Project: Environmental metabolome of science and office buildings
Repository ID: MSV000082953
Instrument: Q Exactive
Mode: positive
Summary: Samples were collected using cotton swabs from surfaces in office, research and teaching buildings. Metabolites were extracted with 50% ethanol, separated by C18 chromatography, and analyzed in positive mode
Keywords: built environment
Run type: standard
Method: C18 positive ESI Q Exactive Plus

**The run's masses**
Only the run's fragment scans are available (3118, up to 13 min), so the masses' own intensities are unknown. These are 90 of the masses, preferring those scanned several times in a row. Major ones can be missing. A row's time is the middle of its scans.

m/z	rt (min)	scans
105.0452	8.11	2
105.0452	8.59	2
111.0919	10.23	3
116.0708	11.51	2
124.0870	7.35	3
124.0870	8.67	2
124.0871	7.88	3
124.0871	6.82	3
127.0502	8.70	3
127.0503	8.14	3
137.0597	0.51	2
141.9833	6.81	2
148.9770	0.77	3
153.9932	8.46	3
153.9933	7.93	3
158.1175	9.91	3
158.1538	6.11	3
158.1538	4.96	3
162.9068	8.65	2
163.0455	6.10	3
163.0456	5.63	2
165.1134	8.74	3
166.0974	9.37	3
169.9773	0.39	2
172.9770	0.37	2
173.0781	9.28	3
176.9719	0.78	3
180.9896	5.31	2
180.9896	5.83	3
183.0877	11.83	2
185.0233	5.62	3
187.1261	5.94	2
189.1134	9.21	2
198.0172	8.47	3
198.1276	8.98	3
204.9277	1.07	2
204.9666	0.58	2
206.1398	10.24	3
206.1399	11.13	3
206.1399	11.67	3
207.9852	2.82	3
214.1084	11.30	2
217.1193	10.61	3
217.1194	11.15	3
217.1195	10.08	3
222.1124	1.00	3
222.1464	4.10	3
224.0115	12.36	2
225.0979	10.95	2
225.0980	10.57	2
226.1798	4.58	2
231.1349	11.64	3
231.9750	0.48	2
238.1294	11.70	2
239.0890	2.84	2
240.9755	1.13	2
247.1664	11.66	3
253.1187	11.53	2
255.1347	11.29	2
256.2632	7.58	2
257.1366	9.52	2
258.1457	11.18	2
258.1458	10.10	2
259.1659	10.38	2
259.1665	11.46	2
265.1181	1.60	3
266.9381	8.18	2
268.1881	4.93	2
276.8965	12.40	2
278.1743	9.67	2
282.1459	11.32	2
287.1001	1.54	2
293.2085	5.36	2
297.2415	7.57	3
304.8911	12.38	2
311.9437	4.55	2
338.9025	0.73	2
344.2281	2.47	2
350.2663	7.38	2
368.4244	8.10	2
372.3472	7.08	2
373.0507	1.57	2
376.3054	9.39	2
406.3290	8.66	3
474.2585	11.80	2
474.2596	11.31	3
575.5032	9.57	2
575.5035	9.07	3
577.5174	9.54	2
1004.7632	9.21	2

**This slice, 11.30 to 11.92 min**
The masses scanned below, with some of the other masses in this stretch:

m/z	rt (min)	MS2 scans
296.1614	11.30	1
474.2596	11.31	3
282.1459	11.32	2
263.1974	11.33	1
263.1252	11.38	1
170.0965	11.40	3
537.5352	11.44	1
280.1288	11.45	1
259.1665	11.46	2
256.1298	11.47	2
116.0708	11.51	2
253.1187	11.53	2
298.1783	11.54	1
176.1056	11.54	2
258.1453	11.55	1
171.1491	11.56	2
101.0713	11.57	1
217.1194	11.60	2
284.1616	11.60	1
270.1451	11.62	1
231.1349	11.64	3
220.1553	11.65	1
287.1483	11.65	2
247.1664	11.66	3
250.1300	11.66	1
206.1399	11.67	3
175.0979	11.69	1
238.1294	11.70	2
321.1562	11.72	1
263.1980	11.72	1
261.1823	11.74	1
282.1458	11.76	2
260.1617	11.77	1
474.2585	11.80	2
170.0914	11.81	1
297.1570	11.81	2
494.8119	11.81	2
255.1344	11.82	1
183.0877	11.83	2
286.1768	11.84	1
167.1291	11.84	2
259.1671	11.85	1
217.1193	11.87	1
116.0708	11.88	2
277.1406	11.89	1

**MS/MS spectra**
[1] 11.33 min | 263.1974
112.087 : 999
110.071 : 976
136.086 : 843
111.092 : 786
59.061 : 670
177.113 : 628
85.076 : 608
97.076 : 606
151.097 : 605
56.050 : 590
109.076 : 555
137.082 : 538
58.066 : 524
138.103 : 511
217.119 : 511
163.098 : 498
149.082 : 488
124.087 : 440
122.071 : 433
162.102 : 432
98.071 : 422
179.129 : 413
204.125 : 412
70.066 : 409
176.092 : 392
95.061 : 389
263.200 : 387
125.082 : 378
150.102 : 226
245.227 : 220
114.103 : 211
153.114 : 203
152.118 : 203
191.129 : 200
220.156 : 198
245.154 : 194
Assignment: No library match. No formula scored well. Neutral losses: C3H9N to 204.125. Fragments with one fitting formula: 162.102 C9H12N3+, 153.114 C7H13N4+, 152.118 C8H14N3+, 150.102 C8H12N3+, 149.082 C7H9N4+, 138.103 C7H12N3+, 137.082 C6H9N4+, 125.082 C5H9N4+, 124.087 C6H10N3+, 122.071 C6H8N3+, 114.103 C5H12N3+, 112.087 C5H10N3+, 110.071 C5H8N3+, 98.071 C4H8N3+, 85.076 C4H9N2+, 70.066 C4H8N+, 58.066 C3H8N+, 56.050 C3H6N+. Possible markers: 110.071 (histidine immonium), 70.066 (proline immonium).

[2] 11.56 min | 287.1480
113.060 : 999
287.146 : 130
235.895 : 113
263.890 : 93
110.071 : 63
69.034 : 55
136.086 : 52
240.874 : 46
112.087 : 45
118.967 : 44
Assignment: Tentatively C=C(C)C(=O)OCCOCCOCCOC(=O)C(=C)C (C14H22O6, [M+H]+). This scan alone may not settle the call.
Structure candidates for C14H22O6 [M+H]+, most likely first:
C=C(C)C(=O)OCCOCCOCCOC(=O)C(=C)C (0.62)
other (0.38)
Peak assignments:
287.146 C14H23O6+ precursor
113.060 C6H9O2+
69.034 C4H5O+

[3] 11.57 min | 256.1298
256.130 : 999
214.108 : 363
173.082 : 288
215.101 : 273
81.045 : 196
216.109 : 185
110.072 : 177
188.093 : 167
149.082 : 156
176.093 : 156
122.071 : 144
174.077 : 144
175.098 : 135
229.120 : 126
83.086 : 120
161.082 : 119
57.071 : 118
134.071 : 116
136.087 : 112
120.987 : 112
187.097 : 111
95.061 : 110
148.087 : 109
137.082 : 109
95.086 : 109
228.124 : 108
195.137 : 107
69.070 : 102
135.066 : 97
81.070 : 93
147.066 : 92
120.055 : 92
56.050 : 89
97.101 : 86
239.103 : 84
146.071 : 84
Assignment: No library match. No formula scored well. Neutral losses: NH3 to 239.103, HCN to 229.120, C6H10O4 to 110.072. Fragments with one fitting formula: 148.087 C8H10N3+, 137.082 C6H9N4+, 136.087 C7H10N3+, 122.071 C6H8N3+, 120.055 C6H6N3+, 110.072 C5H8N3+, 97.101 C7H13+, 95.086 C7H11+, 95.061 C5H7N2+, 83.086 C6H11+, 81.070 C6H9+, 81.045 C4H5N2+, 69.070 C5H9+, 56.050 C3H6N+. Possible markers: 110.072 (histidine immonium).

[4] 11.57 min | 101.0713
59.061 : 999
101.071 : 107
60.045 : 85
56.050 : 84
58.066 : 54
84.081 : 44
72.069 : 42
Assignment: Ion C4H9N2O+, likely [M+H]+ of C4H8N2O; structure open.
Peak assignments:
101.071 C4H9N2O+ precursor
60.045 C2H6NO+ (C2H3N lost)
59.061 C2H7N2+ (C2H2O lost)
58.066 C3H8N+ (HNCO lost)
56.050 C3H6N+ (CH3NO lost)

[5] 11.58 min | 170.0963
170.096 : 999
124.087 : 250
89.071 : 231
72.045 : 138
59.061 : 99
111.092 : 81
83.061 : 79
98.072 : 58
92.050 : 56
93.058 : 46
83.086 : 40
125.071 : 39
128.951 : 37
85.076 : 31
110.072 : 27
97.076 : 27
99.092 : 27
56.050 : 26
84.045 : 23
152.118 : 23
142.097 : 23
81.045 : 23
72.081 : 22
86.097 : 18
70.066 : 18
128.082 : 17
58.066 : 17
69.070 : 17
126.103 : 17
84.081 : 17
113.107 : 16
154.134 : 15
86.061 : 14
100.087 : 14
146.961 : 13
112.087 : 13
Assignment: Best ion formula, uncertain: C12H12N+.

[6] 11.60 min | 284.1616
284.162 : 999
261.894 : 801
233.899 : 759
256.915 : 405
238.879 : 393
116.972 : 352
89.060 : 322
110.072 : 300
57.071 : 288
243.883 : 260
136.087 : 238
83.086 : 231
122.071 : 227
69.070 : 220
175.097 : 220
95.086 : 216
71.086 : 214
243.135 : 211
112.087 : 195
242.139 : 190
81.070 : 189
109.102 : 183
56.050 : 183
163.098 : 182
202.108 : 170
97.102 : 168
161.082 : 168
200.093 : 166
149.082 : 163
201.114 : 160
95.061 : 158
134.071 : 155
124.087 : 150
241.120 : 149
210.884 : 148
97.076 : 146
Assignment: Best ion formula, uncertain: C16H23NNaO2+. This ion alone may not settle the call.

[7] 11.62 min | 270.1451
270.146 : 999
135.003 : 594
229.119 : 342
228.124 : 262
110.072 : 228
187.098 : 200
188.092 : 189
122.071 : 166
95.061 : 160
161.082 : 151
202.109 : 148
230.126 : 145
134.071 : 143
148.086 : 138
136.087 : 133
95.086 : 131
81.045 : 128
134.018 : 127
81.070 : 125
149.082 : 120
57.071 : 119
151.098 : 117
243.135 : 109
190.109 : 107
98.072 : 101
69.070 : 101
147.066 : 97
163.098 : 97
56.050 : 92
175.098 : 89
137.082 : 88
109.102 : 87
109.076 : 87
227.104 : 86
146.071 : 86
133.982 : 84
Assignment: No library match. No formula scored well. Neutral losses: HCN to 243.135. Fragments with one fitting formula: 149.082 C7H9N4+, 137.082 C6H9N4+, 136.087 C7H10N3+, 134.071 C7H8N3+, 122.071 C6H8N3+, 110.072 C5H8N3+, 109.102 C8H13+, 109.076 C6H9N2+, 98.072 C4H8N3+, 95.086 C7H11+, 95.061 C5H7N2+, 81.070 C6H9+, 81.045 C4H5N2+, 69.070 C5H9+, 57.071 C4H9+, 56.050 C3H6N+. Possible markers: 110.072 (histidine immonium).

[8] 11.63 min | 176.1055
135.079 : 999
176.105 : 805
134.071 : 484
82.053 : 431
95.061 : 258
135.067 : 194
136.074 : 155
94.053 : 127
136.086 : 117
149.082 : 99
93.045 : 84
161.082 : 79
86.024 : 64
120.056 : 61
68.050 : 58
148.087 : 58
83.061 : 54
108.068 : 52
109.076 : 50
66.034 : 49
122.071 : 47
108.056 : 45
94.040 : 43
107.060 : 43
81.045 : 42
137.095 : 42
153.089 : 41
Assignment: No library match. No formula scored well. Fragments with one fitting formula: 135.067 C6H7N4+, 134.071 C7H8N3+, 120.056 C6H6N3+, 68.050 C4H6N+.

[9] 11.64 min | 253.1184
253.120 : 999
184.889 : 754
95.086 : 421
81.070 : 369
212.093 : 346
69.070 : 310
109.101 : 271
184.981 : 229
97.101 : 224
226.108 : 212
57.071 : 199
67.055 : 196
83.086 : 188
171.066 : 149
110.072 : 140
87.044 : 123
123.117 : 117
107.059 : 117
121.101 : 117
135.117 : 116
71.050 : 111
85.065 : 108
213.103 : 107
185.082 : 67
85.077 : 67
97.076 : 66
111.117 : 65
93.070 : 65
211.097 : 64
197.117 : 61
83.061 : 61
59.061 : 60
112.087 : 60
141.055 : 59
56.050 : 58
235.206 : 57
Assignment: Best ion formula, uncertain: C12H17N2O4+. The call may need more than this one scan.
Peak assignments:
253.120 C12H17N2O4+ precursor
226.108 C11H16NO4+ (HCN lost)
212.093 C10H14NO4+ (C2H3N lost)
211.097 C11H15O4+ (CH2N2 lost)
197.117 C11H17O3+ (CN2O lost)
185.082 C9H13O4+ (C3H4N2 lost)
171.066 C8H11O4+ (C4H6N2 lost)
141.055 C7H9O3+
135.117 C10H15+
123.117 C9H15+
121.101 C9H13+
111.117 C8H15+
109.101 C8H13+
97.101 C7H13+
97.076 C5H9N2+
95.086 C7H11+
93.070 C7H9+
87.044 C4H7O2+
85.077 C4H9N2+
85.065 C5H9O+
83.086 C6H11+
83.061 C4H7N2+
81.070 C6H9+
71.050 C4H7O+
69.070 C5H9+
67.055 C5H7+
59.061 C2H7N2+
57.071 C4H9+
56.050 C3H6N+

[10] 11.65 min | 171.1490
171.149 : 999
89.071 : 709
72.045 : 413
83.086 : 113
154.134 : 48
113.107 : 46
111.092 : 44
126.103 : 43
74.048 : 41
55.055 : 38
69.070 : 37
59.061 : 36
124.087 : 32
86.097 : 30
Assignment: Tentatively 3-Cyclohexyl-1,1-dimethylurea, CN(C)C(=O)NC1CCCCC1 (C9H18N2O, [M+H]+).
Structure candidates for C9H18N2O [M+H]+, most likely first:
3-Cyclohexyl-1,1-dimethylurea, CN(C)C(=O)NC1CCCCC1 (0.64)
other (0.36)
Peak assignments:
171.149 C9H19N2O+ precursor
113.107 C6H13N2+ (C3H6O lost)
111.092 C6H11N2+ (C3H8O lost)
89.071 C3H9N2O+ (C6H10 lost)
86.097 C5H12N+ (C4H7NO lost)
83.086 C6H11+ (C3H8N2O lost)
72.045 C3H6NO+ (C6H13N lost)
69.070 C5H9+
59.061 C2H7N2+
55.055 C4H7+

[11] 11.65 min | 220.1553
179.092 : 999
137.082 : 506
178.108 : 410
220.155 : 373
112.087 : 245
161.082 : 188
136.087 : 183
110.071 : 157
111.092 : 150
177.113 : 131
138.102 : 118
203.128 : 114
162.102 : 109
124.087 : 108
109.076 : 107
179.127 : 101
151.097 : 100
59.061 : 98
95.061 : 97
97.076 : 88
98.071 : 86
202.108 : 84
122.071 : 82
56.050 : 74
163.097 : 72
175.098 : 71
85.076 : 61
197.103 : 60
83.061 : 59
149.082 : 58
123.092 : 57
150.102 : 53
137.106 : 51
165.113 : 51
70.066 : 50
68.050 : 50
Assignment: Best ion formula, uncertain: C11H18N5+.
Peak assignments:
220.155 C11H18N5+ precursor
178.108 C8H12N5+ (C3H6 lost)
175.098 C9H11N4+ (C2H7N lost)
165.113 C8H13N4+ (C3H5N lost)
163.097 C8H11N4+ (C3H7N lost)
162.102 C9H12N3+ (C2H6N2 lost)
161.082 C8H9N4+ (C3H9N lost)
151.097 C7H11N4+ (C4H7N lost)
150.102 C8H12N3+ (C3H6N2 lost)
149.082 C7H9N4+ (C4H9N lost)
138.102 C7H12N3+ (C4H6N2 lost)
137.082 C6H9N4+ (C5H9N lost)
136.087 C7H10N3+ (C4H8N2 lost)
124.087 C6H10N3+ (C5H8N2 lost)
123.092 C7H11N2+ (C4H7N3 lost)
122.071 C6H8N3+ (C5H10N2 lost)
112.087 C5H10N3+
111.092 C6H11N2+
110.071 C5H8N3+
109.076 C6H9N2+
98.071 C4H8N3+
97.076 C5H9N2+
95.061 C5H7N2+
85.076 C4H9N2+
83.061 C4H7N2+
70.066 C4H8N+
68.050 C4H6N+
59.061 C2H7N2+
56.050 C3H6N+

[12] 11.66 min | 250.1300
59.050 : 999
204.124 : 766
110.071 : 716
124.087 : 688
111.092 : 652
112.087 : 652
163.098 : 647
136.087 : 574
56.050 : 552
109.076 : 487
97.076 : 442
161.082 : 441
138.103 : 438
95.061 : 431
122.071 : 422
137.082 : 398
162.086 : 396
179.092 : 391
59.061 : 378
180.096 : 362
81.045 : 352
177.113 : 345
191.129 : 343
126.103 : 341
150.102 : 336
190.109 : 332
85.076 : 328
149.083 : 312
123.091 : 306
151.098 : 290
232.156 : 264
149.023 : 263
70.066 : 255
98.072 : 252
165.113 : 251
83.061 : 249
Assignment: Best ion formula, uncertain: C11H16N5O2+.
Structure candidates for C11H15N5O2 [M+H]+, most likely first:
O=C(O)C(Cc1cnc[nH]1)NCCc1cnc[nH]1 (in silico) (0.15)
other (0.85)
Peak assignments:
204.124 C10H14N5+ (CH2O2 lost)
191.129 C10H15N4+ (CHNO2 lost)
190.109 C9H12N5+ (C2H4O2 lost)
179.092 C8H11N4O+ (C3H5NO lost)
165.113 C8H13N4+ (C3H3NO2 lost)
163.098 C8H11N4+ (C3H5NO2 lost)
161.082 C8H9N4+ (C3H7NO2 lost)
151.098 C7H11N4+ (C4H5NO2 lost)
150.102 C8H12N3+
149.083 C7H9N4+
138.103 C7H12N3+
137.082 C6H9N4+
136.087 C7H10N3+
126.103 C6H12N3+
124.087 C6H10N3+
123.091 C7H11N2+
122.071 C6H8N3+
112.087 C5H10N3+
111.092 C6H11N2+
110.071 C5H8N3+
109.076 C6H9N2+
98.072 C4H8N3+
97.076 C5H9N2+
95.061 C5H7N2+
85.076 C4H9N2+
83.061 C4H7N2+
81.045 C4H5N2+
70.066 C4H8N+
59.061 C2H7N2+
59.050 C3H7O+
56.050 C3H6N+

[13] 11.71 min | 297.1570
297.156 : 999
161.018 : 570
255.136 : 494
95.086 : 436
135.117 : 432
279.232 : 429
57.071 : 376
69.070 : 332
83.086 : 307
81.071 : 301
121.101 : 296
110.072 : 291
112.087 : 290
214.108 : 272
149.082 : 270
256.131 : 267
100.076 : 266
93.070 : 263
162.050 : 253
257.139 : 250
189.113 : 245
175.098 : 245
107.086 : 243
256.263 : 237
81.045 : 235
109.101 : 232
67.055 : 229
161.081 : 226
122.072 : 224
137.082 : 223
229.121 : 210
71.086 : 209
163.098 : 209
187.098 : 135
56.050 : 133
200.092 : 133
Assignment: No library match. No formula scored well. Fragments with one fitting formula: 163.098 C8H11N4+, 137.082 C6H9N4+, 135.117 C10H15+, 122.072 C6H8N3+, 121.101 C9H13+, 112.087 C5H10N3+, 110.072 C5H8N3+, 109.101 C8H13+, 107.086 C8H11+, 100.076 C5H10NO+, 95.086 C7H11+, 93.070 C7H9+, 83.086 C6H11+, 81.071 C6H9+, 81.045 C4H5N2+, 71.086 C5H11+, 69.070 C5H9+, 67.055 C5H7+, 57.071 C4H9+, 56.050 C3H6N+. Possible markers: 110.072 (histidine immonium).

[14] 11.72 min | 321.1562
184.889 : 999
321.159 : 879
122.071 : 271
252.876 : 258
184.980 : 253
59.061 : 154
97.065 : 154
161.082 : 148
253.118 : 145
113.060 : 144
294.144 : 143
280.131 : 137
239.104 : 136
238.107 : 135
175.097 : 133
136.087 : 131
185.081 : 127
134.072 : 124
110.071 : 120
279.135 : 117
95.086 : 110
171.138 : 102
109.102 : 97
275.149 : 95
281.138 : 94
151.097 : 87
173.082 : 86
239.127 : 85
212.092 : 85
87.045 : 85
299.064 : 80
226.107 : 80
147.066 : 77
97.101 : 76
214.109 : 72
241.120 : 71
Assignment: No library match. No formula scored well. Fragments with one fitting formula: 136.087 C7H10N3+, 134.072 C7H8N3+, 122.071 C6H8N3+, 113.060 C6H9O2+, 110.071 C5H8N3+, 109.102 C8H13+, 97.101 C7H13+, 97.065 C6H9O+, 95.086 C7H11+, 87.045 C4H7O2+.

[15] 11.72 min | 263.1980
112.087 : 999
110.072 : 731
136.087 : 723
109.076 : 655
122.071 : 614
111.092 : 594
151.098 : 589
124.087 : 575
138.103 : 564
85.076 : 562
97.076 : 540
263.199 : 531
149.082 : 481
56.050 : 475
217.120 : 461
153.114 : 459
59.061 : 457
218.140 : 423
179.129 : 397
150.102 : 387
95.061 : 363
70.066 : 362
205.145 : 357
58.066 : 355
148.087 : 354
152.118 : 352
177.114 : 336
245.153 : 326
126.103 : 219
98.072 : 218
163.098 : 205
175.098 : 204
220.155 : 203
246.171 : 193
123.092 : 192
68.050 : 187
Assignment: Best ion formula, uncertain: C13H23N6+. This ion alone may not settle the call.
Peak assignments:
263.199 C13H23N6+ precursor
246.171 C13H20N5+ (NH3 lost)
220.155 C11H18N5+ (C2H5N lost)
218.140 C11H16N5+ (C2H7N lost)
205.145 C11H17N4+ (C2H6N2 lost)
179.129 C9H15N4+ (C4H8N2 lost)
175.098 C9H11N4+ (C4H12N2 lost)
163.098 C8H11N4+
153.114 C7H13N4+
152.118 C8H14N3+
151.098 C7H11N4+
150.102 C8H12N3+
149.082 C7H9N4+
148.087 C8H10N3+
138.103 C7H12N3+
136.087 C7H10N3+
126.103 C6H12N3+
124.087 C6H10N3+
123.092 C7H11N2+
122.071 C6H8N3+
112.087 C5H10N3+
111.092 C6H11N2+
110.072 C5H8N3+
109.076 C6H9N2+
98.072 C4H8N3+
97.076 C5H9N2+
95.061 C5H7N2+
85.076 C4H9N2+
70.066 C4H8N+
68.050 C4H6N+
59.061 C2H7N2+
58.066 C3H8N+
56.050 C3H6N+

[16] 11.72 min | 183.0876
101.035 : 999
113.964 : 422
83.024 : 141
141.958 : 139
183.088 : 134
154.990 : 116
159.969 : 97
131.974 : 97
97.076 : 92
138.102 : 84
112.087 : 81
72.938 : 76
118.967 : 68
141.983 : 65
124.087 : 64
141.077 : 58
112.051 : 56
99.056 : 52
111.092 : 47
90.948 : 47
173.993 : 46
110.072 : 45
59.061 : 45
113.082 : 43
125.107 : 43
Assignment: Best ion formula, uncertain: C7H11N4O2+.
Peak assignments:
183.088 C7H11N4O2+ precursor
141.077 C5H9N4O+ (C2H2O lost)
124.087 C6H10N3+ (CHNO2 lost)
113.082 C4H9N4+ (C3H2O2 lost)
112.087 C5H10N3+ (C2HNO2 lost)
112.051 C4H6N3O+ (C3H5NO lost)
111.092 C6H11N2+ (CN2O2 lost)
110.072 C5H8N3+ (C2H3NO2 lost)
101.035 C3H5N2O2+ (C4H6N2 lost)
99.056 C4H7N2O+ (C3H4N2O lost)
97.076 C5H9N2+ (C2H2N2O2 lost)
83.024 C3H3N2O+
59.061 C2H7N2+

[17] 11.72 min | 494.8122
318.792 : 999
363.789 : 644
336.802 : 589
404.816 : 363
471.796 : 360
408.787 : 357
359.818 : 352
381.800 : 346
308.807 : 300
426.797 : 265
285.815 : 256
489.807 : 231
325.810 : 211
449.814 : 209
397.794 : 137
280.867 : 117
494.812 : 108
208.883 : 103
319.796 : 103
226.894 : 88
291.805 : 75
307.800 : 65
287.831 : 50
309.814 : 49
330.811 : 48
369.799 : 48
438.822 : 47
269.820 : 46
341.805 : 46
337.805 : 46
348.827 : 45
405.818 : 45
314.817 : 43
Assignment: Reads as inorganic or metal-containing ion.

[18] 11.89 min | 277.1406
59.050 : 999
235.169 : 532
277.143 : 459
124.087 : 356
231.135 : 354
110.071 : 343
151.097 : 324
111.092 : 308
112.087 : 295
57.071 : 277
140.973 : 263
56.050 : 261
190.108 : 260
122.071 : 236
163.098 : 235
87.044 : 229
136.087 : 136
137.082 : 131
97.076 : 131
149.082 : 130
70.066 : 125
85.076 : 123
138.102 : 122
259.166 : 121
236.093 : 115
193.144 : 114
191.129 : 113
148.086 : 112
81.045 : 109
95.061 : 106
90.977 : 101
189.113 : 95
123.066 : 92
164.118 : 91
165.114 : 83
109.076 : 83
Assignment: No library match. No formula scored well. Neutral losses: CH2O2 to 231.135. Fragments with one fitting formula: 165.114 C8H13N4+, 164.118 C9H14N3+, 137.082 C6H9N4+, 136.087 C7H10N3+, 124.087 C6H10N3+, 122.071 C6H8N3+, 112.087 C5H10N3+, 111.092 C6H11N2+, 110.071 C5H8N3+, 109.076 C6H9N2+, 97.076 C5H9N2+, 95.061 C5H7N2+, 87.044 C4H7O2+, 85.076 C4H9N2+, 81.045 C4H5N2+, 70.066 C4H8N+, 59.050 C3H7O+, 57.071 C4H9+, 56.050 C3H6N+. Possible markers: 110.071 (histidine immonium).

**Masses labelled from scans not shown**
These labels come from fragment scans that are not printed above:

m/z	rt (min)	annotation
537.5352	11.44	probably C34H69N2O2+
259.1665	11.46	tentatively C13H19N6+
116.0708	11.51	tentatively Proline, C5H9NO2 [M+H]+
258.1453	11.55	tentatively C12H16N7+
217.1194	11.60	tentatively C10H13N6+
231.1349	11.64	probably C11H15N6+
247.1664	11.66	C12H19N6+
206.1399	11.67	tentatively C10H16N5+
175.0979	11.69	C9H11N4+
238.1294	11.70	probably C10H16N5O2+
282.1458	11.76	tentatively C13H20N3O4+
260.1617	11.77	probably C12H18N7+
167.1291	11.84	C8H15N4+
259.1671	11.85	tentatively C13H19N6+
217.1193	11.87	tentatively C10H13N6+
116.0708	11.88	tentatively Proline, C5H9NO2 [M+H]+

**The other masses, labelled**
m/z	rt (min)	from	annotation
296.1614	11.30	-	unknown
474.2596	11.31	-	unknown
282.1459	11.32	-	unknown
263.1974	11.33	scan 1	unknown
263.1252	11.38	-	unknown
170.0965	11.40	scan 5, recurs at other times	tentatively C12H12N+ (perhaps background, or a peak's tail)
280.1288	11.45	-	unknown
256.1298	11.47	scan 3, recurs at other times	unknown (perhaps background, or a peak's tail)
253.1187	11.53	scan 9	tentatively C12H17N2O4+
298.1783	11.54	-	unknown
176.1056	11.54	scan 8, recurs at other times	unknown (perhaps background, or a peak's tail)
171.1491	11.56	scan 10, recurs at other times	tentatively 3-Cyclohexyl-1,1-dimethylurea, C9H18N2O [M+H]+ (perhaps background, or a peak's tail)
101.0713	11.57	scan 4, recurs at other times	probably C4H8N2O [M+H]+ (perhaps background, or a peak's tail)
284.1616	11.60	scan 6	tentatively C16H23NNaO2+
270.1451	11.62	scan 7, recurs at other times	unknown (perhaps background, or a peak's tail)
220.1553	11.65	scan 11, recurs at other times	tentatively C11H18N5+ (perhaps background, or a peak's tail)
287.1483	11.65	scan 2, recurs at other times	tentatively C=C(C)C(=O)OCCOCCOCCOC(=O)C(=C)C, C14H22O6 [M+H]+, usually a lab contaminant (perhaps background, or a peak's tail)
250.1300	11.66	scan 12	tentatively C11H16N5O2+
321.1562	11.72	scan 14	unknown
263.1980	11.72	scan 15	tentatively C13H23N6+
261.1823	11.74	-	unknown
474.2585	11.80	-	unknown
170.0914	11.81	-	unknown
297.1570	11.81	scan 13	unknown
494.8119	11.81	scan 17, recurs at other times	probably an inorganic or metal-containing ion (perhaps background, or a peak's tail)
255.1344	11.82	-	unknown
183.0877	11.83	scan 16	tentatively C7H11N4O2+
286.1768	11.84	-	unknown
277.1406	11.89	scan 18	unknown